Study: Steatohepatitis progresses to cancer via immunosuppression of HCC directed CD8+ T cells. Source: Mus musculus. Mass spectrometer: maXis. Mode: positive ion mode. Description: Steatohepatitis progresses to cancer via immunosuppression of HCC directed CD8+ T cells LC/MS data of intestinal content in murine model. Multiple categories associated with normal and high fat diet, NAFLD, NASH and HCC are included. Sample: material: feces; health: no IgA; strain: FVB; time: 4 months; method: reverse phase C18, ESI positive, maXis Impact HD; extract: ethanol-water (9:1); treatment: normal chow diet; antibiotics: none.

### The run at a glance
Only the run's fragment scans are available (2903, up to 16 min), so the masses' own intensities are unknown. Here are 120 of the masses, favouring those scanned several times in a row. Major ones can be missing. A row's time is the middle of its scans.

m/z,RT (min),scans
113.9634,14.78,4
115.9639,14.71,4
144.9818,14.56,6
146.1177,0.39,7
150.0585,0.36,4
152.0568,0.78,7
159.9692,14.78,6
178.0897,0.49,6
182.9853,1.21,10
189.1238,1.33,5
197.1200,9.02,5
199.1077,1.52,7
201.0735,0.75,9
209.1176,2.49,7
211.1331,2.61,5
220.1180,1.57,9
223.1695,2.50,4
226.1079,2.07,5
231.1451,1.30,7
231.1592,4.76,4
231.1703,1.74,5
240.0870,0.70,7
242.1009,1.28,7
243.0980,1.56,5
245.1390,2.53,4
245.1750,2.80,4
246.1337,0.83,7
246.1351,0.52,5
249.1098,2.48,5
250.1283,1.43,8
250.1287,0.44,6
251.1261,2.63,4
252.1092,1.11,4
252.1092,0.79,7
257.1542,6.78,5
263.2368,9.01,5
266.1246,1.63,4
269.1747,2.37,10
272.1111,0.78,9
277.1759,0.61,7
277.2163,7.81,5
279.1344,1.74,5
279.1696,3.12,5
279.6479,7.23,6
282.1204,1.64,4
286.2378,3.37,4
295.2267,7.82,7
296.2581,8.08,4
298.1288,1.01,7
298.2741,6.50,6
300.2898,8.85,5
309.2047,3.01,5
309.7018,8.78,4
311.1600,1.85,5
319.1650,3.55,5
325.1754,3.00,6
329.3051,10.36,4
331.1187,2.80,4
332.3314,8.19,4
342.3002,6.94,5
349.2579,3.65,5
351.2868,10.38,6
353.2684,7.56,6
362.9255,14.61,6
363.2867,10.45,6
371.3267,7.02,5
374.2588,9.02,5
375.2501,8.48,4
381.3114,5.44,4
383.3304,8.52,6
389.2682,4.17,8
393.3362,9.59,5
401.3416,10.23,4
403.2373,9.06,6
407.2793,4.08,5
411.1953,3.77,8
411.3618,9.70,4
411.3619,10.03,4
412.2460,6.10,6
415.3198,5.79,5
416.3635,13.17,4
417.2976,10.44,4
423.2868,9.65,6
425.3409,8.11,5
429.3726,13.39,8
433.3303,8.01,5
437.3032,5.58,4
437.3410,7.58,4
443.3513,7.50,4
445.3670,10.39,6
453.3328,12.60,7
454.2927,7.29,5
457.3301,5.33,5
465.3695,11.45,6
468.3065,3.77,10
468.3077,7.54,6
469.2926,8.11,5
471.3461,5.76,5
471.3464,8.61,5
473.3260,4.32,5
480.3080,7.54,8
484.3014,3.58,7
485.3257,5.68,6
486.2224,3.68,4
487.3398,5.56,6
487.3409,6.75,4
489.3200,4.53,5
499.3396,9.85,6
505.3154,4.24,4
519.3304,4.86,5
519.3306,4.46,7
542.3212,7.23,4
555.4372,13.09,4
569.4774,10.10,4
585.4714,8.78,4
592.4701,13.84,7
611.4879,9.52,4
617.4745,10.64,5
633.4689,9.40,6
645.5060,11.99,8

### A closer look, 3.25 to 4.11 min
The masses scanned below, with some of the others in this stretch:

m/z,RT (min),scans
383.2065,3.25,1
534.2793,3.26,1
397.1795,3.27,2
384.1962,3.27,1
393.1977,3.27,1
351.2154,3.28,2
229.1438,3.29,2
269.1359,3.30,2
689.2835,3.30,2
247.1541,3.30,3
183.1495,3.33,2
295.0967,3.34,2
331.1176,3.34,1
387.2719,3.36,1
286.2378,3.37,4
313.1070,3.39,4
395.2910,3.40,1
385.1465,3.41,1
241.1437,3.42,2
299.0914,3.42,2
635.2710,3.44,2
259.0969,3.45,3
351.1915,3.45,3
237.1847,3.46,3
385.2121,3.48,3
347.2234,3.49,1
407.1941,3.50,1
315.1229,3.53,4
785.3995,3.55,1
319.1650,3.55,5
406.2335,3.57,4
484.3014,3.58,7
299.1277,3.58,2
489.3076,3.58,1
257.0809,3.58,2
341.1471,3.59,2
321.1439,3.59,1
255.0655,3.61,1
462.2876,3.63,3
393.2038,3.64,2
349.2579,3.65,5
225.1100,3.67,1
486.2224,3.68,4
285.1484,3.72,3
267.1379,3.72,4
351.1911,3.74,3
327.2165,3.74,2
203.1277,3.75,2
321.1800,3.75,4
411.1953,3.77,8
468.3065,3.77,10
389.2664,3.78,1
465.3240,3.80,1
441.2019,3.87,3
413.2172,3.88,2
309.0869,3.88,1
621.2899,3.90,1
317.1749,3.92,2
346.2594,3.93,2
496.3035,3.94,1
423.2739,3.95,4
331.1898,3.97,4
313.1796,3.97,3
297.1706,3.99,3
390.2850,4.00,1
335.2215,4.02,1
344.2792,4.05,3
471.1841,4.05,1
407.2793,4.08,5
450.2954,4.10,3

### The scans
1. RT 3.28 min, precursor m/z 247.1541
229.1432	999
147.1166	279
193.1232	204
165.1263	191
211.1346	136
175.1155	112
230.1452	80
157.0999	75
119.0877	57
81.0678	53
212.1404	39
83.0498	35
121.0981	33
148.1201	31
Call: The ion is C12H23O5+. Another ion of the same compound would help confirm this.
Fragment ions:
- 229.1432 = C12H21O4+ (H2O lost)
- 193.1232 = C12H17O2+ (3 H2O lost)
- 147.1166 = C11H15+

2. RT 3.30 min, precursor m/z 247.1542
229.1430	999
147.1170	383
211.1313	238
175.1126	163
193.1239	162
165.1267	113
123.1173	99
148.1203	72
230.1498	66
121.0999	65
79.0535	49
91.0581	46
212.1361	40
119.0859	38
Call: The ion is C12H23O5+. Another ion of the same compound would help confirm this.
Fragment ions:
- 229.1430 = C12H21O4+ (H2O lost)
- 175.1126 = C12H15O+
- 165.1267 = C11H17O+
- 147.1170 = C11H15+
- 123.1173 = C9H15+
- 79.0535 = C6H7+

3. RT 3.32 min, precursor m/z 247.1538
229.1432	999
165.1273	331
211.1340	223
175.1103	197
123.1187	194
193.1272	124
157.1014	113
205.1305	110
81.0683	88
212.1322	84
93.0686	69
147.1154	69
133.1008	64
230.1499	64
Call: The ion is C12H23O5+. Another ion of the same compound would help confirm this.
Fragment ions:
- 229.1432 = C12H21O4+ (H2O lost)
- 165.1273 = C11H17O+
- 157.1014 = C12H13+
- 133.1008 = C10H13+

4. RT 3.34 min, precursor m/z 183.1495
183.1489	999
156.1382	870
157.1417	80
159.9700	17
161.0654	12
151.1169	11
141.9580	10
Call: Ion C10H19N2O+, likely [M+H]+ of C10H18N2O; structure open.
Fragment ions:
- 183.1489 = precursor
- 156.1382 = C9H18NO+ (HCN lost)

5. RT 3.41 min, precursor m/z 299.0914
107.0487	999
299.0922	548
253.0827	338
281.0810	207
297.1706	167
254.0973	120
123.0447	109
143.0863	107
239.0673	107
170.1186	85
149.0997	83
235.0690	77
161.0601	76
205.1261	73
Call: The ion is C17H15O5+.
Fragment ions:
- 299.0922 = precursor
- 281.0810 = C17H13O4+ (H2O lost)
- 161.0601 = C10H9O2+
- 143.0863 = C11H11+
- 123.0447 = C7H7O2+
- 107.0487 = C7H7O+

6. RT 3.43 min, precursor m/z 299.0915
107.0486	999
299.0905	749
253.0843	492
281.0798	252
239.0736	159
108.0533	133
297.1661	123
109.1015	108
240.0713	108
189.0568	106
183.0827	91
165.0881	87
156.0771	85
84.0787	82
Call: The ion is C17H15O5+.
Candidates for C17H14O5 [M+H]+, with the chance of each:
- O=C1C=C(c2ccc(O)cc2O)C(Cc2ccc(O)cc2)O1: 0.37
- Eutypoid C, O=C1OCC(Cc2ccc(O)c(O)c2)=C1c1ccc(O)cc1: 0.05
- Eutypoid D, O=C1OCC(Cc2ccc(O)cc2)=C1c1cc(O)cc(O)c1: 0.04
- not listed: 0.54
Fragment ions:
- 299.0905 = precursor
- 281.0798 = C17H13O4+ (H2O lost)
- 107.0486 = C7H7O+

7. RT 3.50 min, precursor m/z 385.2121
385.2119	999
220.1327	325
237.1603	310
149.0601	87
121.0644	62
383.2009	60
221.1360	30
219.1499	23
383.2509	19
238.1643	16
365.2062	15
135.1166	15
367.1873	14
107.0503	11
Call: The ion is C22H29N2O4+.
Fragment ions:
- 385.2119 = precursor
- 237.1603 = C13H21N2O2+
- 220.1327 = C13H18NO2+
- 219.1499 = C13H19N2O+
- 149.0601 = C9H9O2+
- 135.1166 = C10H15+
- 121.0644 = C8H9O+

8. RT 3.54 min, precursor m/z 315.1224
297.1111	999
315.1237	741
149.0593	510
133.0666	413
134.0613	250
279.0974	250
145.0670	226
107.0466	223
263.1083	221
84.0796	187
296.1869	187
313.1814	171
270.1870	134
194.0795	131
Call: Mass differences fit H2O to 297.1111. Formula: undetermined. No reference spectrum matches.

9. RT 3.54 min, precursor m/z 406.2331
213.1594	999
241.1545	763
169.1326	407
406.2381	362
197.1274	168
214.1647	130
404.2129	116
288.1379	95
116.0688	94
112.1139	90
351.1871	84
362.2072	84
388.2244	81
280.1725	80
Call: Ion C21H32N3O5+, likely [M+H]+ of C21H31N3O5; structure open. Class: Carboxylic acids and derivatives.
Fragment ions:
- 406.2381 = precursor
- 388.2244 = C21H30N3O4+ (H2O lost)
- 362.2072 = C19H28N3O4+ (C2H4O lost)
- 288.1379 = C20H18NO+
- 241.1545 = C12H21N2O3+
- 213.1594 = C11H21N2O2+
- 169.1326 = C9H17N2O+

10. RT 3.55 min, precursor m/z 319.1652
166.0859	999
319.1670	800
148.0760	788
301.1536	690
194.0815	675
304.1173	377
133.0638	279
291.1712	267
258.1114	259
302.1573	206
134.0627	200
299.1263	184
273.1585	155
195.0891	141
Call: Ion C17H23N2O4+, likely [M+H]+ of C17H22N2O4; structure open.
Fragment ions:
- 319.1670 = precursor
- 301.1536 = C17H21N2O3+ (H2O lost)
- 291.1712 = C16H23N2O3+ (CO lost)
- 195.0891 = C10H13NO3+•
- 194.0815 = C10H12NO3+
- 166.0859 = C9H12NO2+
- 148.0760 = C9H10NO+
- 133.0638 = C9H9O+

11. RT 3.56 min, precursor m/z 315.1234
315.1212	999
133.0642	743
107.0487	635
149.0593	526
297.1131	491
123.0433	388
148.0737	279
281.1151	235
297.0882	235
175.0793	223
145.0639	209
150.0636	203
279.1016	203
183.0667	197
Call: Tentative composition C18H19O5+.

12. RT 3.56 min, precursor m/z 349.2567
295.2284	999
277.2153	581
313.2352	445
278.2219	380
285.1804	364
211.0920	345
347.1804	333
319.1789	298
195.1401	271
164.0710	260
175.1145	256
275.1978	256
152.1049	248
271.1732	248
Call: Tentative composition C18H37O6+. This scan alone may not settle the call. Some main peaks are unassigned, so the spectrum may be mixed.

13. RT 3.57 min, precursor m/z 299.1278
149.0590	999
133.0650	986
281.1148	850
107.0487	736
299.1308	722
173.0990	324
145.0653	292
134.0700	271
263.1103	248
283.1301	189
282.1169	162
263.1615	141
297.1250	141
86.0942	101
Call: By mass alone: 107.0487 C7H7O+. Formula: undetermined. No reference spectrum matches.

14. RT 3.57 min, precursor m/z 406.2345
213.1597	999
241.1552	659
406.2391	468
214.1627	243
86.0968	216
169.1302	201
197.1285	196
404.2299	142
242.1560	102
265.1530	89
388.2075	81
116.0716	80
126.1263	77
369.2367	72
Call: Ion C21H32N3O5+, likely [M+H]+ of C21H31N3O5; structure open. This scan alone may not settle the call.
Fragment ions:
- 241.1552 = C12H21N2O3+
- 213.1597 = C11H21N2O2+
- 197.1285 = C10H17N2O2+
- 86.0968 = C5H12N+

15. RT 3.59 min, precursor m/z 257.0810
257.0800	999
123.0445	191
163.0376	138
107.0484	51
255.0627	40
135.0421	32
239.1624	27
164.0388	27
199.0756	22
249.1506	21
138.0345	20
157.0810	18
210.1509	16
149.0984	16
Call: Tentatively Dihydrodaidzein, O=C1c2ccc(O)cc2OCC1c1ccc(O)cc1 or a related isomer (C15H12O4, [M+H]+).

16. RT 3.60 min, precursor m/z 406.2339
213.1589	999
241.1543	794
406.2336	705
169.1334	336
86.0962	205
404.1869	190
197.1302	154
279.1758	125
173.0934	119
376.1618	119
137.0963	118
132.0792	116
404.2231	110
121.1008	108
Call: Ion C21H32N3O5+, likely [M+H]+ of C21H31N3O5; structure open.
Fragment ions:
- 406.2336 = precursor
- 241.1543 = C12H21N2O3+
- 213.1589 = C11H21N2O2+
- 169.1334 = C9H17N2O+
- 137.0963 = C9H13O+
- 121.1008 = C9H13+
- 86.0962 = C5H12N+

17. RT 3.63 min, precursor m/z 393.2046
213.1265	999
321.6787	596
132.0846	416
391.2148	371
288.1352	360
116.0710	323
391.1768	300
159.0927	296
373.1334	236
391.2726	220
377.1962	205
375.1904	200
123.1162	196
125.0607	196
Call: By mass alone: 116.0710 C5H10NO2+. Formula: undetermined. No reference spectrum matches.

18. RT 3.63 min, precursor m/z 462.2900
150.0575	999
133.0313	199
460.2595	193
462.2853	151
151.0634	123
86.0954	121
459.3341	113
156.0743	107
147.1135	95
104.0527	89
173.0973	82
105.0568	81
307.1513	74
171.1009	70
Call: Formula: undetermined. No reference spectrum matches.

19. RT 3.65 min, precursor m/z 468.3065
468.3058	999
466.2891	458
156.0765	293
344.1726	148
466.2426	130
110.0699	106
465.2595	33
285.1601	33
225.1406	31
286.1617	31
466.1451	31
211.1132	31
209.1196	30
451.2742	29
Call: Tentative composition C24H42N3O6+.

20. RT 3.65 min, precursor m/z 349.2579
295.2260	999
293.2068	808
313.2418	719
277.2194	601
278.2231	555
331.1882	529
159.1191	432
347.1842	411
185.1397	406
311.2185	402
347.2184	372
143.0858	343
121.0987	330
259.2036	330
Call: Tentative composition C18H37O6+. Some main peaks are unassigned, so the spectrum may be mixed.

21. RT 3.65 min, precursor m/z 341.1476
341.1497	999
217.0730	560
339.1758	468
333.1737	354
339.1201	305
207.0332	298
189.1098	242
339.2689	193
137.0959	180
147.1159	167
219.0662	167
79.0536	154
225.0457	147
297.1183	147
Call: Appears at about the same time as scan 10, and the two masses fit one molecule, C17H22N2O4, as [M+H]+ there and [M+Na]+ here. Going by this scan only: By mass alone: 137.0959 C9H13O+, 79.0536 C6H7+. Formula: undetermined. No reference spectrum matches.

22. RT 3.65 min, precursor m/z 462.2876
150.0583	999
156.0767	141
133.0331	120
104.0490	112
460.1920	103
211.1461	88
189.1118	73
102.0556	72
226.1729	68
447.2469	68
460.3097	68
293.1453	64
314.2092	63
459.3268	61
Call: By mass alone: 156.0767 C6H10N3O2+, 104.0490 C7H6N+. Formula: undetermined. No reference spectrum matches.

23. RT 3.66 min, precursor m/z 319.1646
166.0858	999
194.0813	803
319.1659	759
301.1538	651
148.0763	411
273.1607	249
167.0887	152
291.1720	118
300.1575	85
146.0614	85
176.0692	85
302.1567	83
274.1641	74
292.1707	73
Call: Ion C17H23N2O4+, likely [M+H]+ of C17H22N2O4; structure open.
Fragment ions:
- 319.1659 = precursor
- 301.1538 = C17H21N2O3+ (H2O lost)
- 273.1607 = C16H21N2O2+ (CH2O2 lost)
- 194.0813 = C10H12NO3+
- 166.0858 = C9H12NO2+
- 148.0763 = C9H10NO+

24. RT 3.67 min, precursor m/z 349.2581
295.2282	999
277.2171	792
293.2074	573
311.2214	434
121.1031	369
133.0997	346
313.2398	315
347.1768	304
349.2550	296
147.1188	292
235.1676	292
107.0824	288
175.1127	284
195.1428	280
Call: Tentative composition C18H37O6+. Some main peaks are unassigned, so the spectrum may be mixed.

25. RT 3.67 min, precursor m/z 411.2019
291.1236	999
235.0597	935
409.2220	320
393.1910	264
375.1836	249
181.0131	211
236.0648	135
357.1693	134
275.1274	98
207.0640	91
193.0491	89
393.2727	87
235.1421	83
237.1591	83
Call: Tentative composition C21H31O8+.
Fragment ions:
- 393.1910 = C21H29O7+ (H2O lost)
- 357.1693 = C21H25O5+ (3 H2O lost)
- 291.1236 = C16H19O5+
- 275.1274 = C16H19O4+
- 235.0597 = C12H11O5+
- 193.0491 = C10H9O4+
- 181.0131 = C8H5O5+

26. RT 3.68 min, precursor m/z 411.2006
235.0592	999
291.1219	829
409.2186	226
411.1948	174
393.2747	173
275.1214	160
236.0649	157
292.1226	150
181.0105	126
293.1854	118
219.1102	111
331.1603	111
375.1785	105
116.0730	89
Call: Ion C21H31O8+, likely [M+H]+ of C21H30O8; structure open. This scan alone may not settle the call.
Fragment ions:
- 291.1219 = C16H19O5+
- 235.0592 = C12H11O5+

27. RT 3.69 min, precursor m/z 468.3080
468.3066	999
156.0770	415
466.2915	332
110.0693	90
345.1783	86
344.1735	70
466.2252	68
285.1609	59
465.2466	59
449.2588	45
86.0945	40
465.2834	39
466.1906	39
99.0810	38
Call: Tentative composition C24H42N3O6+. This scan alone may not settle the call.

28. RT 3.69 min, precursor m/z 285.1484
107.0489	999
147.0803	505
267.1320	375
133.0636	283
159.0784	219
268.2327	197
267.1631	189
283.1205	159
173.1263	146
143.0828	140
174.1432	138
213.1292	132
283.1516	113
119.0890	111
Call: The ion is C18H21O3+.

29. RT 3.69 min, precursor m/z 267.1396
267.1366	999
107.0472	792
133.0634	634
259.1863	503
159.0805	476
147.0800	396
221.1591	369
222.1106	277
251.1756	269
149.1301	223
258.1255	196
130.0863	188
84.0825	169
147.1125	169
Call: Formula: undetermined. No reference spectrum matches.

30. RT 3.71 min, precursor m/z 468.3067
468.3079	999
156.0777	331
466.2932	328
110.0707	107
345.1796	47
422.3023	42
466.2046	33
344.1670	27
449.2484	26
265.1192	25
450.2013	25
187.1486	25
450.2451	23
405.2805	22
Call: Tentative composition C24H42N3O6+. Class: Carboxylic acids and derivatives.
Fragment ions:
- 468.3079 = precursor
- 422.3023 = C23H40N3O4+ (CH2O2 lost)
- 187.1486 = C14H19+
- 110.0707 = C5H8N3+

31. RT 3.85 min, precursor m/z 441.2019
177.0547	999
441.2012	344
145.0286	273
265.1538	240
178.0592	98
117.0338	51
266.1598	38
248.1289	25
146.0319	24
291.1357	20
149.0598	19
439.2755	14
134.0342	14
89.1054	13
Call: Putatively Diferuloyl putrescine (C24H28N2O6, [M+H]+): COc1cc(C=CC(=O)NCCCCNC(=O)C=Cc2ccc(O)c(OC)c2)ccc1O. Compound class: Benzenoids > Phenols.
Fragment ions:
- 441.2012 = precursor
- 265.1538 = C14H21N2O3+
- 248.1289 = C14H18NO3+
- 177.0547 = C10H9O3+ feruloyl acylium
- 149.0598 = C9H9O2+
- 145.0286 = C9H5O2+
- 117.0338 = C8H5O+

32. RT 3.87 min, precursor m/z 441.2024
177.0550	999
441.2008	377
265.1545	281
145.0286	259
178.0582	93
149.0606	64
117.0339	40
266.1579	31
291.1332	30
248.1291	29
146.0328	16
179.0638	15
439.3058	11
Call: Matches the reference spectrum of Diferuloyl putrescine. Formula C24H28N2O6, ion [M+H]+, structure COc1cc(C=CC(=O)NCCCCNC(=O)C=Cc2ccc(O)c(OC)c2)ccc1O. Stereochemistry is not determined. Class: Benzenoids > Phenols.
Fragment ions:
- 441.2008 = precursor
- 291.1332 = C15H19N2O4+
- 265.1545 = C14H21N2O3+
- 177.0550 = C10H9O3+ feruloyl acylium
- 149.0606 = C9H9O2+
- 145.0286 = C9H5O2+
- 117.0339 = C8H5O+

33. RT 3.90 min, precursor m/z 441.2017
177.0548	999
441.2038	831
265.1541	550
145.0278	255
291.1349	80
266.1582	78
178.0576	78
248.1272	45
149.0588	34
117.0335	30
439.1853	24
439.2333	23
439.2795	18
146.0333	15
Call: [M+H]+ of Diferuloyl putrescine (C24H28N2O6); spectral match. COc1cc(C=CC(=O)NCCCCNC(=O)C=Cc2ccc(O)c(OC)c2)ccc1O Stereochemistry is not determined.
Fragment ions:
- 441.2038 = precursor
- 291.1349 = C15H19N2O4+
- 265.1541 = C14H21N2O3+
- 248.1272 = C14H18NO3+
- 177.0548 = C10H9O3+ feruloyl acylium
- 149.0588 = C9H9O2+
- 145.0278 = C9H5O2+
- 117.0335 = C8H5O+

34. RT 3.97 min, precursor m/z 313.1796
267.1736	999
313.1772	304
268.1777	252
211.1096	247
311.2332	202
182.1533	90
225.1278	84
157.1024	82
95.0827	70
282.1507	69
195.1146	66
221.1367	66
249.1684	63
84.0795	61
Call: The ion is C20H25O3+.
Fragment ions:
- 313.1772 = precursor
- 267.1736 = C19H23O+ (CH2O2 lost)
- 225.1278 = C16H17O+ (C4H8O2 lost)

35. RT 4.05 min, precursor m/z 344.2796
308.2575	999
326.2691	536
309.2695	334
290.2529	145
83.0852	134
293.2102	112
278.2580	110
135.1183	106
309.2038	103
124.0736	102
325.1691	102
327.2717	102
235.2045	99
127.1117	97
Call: The ion is C19H38NO4+.
Fragment ions:
- 326.2691 = C19H36NO3+ (H2O lost)
- 308.2575 = C19H34NO2+ (2 H2O lost)
- 127.1117 = C8H15O+
- 83.0852 = C6H11+

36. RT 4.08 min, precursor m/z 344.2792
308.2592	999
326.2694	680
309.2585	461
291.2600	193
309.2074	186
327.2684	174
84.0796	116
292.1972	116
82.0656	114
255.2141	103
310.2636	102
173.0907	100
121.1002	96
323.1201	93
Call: The ion is C19H38NO4+.
Fragment ions:
- 326.2694 = C19H36NO3+ (H2O lost)
- 308.2592 = C19H34NO2+ (2 H2O lost)
- 121.1002 = C9H13+
- 82.0656 = C5H8N+

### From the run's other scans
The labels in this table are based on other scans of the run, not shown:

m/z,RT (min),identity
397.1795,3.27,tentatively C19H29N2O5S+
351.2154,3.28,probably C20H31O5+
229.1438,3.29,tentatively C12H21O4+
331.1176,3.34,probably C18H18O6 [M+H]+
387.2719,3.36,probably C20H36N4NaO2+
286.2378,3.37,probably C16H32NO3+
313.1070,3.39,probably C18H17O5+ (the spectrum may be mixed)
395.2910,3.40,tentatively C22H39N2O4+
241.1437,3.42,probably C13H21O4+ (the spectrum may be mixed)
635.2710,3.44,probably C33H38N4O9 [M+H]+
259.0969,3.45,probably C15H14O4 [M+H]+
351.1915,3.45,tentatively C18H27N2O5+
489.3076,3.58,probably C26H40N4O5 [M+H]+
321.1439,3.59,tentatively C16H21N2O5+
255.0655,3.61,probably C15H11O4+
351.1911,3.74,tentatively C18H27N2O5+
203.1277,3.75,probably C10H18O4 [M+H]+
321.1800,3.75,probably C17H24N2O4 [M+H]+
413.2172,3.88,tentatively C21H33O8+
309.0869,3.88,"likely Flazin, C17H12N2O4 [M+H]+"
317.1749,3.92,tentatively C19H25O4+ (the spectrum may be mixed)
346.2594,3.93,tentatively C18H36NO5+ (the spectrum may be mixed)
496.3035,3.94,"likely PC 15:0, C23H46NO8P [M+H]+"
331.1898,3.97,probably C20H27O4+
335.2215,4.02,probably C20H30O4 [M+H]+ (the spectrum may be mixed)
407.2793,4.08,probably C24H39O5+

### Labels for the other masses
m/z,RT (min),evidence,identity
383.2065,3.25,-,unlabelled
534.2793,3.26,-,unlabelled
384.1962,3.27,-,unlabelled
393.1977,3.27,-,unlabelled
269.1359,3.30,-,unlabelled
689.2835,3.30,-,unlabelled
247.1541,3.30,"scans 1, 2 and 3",probably C12H23O5+
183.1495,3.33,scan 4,probably C10H18N2O [M+H]+
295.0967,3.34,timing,probably [M+H-2H2O]+ of the molecule that gives 331.1176 (C18H18O6)
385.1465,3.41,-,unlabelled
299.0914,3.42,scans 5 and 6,C17H15O5+
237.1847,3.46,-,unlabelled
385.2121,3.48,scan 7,C22H29N2O4+
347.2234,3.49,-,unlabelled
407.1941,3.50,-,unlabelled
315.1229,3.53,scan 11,tentatively C18H19O5+
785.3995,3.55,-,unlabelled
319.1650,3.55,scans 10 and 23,probably C17H22N2O4 [M+H]+
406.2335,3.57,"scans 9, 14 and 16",probably C21H31N3O5 [M+H]+
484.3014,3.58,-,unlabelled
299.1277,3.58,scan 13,unlabelled
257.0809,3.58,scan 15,"tentatively Dihydrodaidzein or an isomer, C15H12O4 [M+H]+"
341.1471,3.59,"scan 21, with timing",probably [M+Na]+ of the molecule that gives 319.1650 (C17H22N2O4)
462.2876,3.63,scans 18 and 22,unlabelled
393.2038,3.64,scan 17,unlabelled
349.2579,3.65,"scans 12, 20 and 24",tentatively C18H37O6+ (the spectrum may be mixed)
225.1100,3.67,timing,probably [M+Na]+ of the molecule that gives 203.1277 (C10H18O4)
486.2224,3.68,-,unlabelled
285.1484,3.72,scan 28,probably C18H21O3+
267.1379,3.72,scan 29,unlabelled
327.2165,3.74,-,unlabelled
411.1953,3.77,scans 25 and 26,probably C21H30O8 [M+H]+
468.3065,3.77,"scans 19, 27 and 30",tentatively C24H42N3O6+
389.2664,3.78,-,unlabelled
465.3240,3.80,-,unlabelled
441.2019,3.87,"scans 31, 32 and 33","putatively Diferuloyl putrescine, C24H28N2O6 [M+H]+"
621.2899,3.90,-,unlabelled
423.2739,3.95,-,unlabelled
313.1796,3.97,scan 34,C20H25O3+
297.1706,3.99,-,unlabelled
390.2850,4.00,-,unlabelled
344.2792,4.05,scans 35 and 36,C19H38NO4+
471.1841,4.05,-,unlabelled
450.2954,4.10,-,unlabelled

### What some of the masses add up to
- At 3.34 min, 2 masses probably come from one molecule, C18H18O6: 331.1176 [M+H]+ and 295.0967 [M+H-2H2O]+.
- At 3.55 min, 2 masses probably come from one molecule, C17H22N2O4: 319.1650 [M+H]+ and 341.1471 [M+Na]+.
- At 3.75 min, 2 masses probably come from one molecule, C10H18O4: 203.1277 [M+H]+ and 225.1100 [M+Na]+.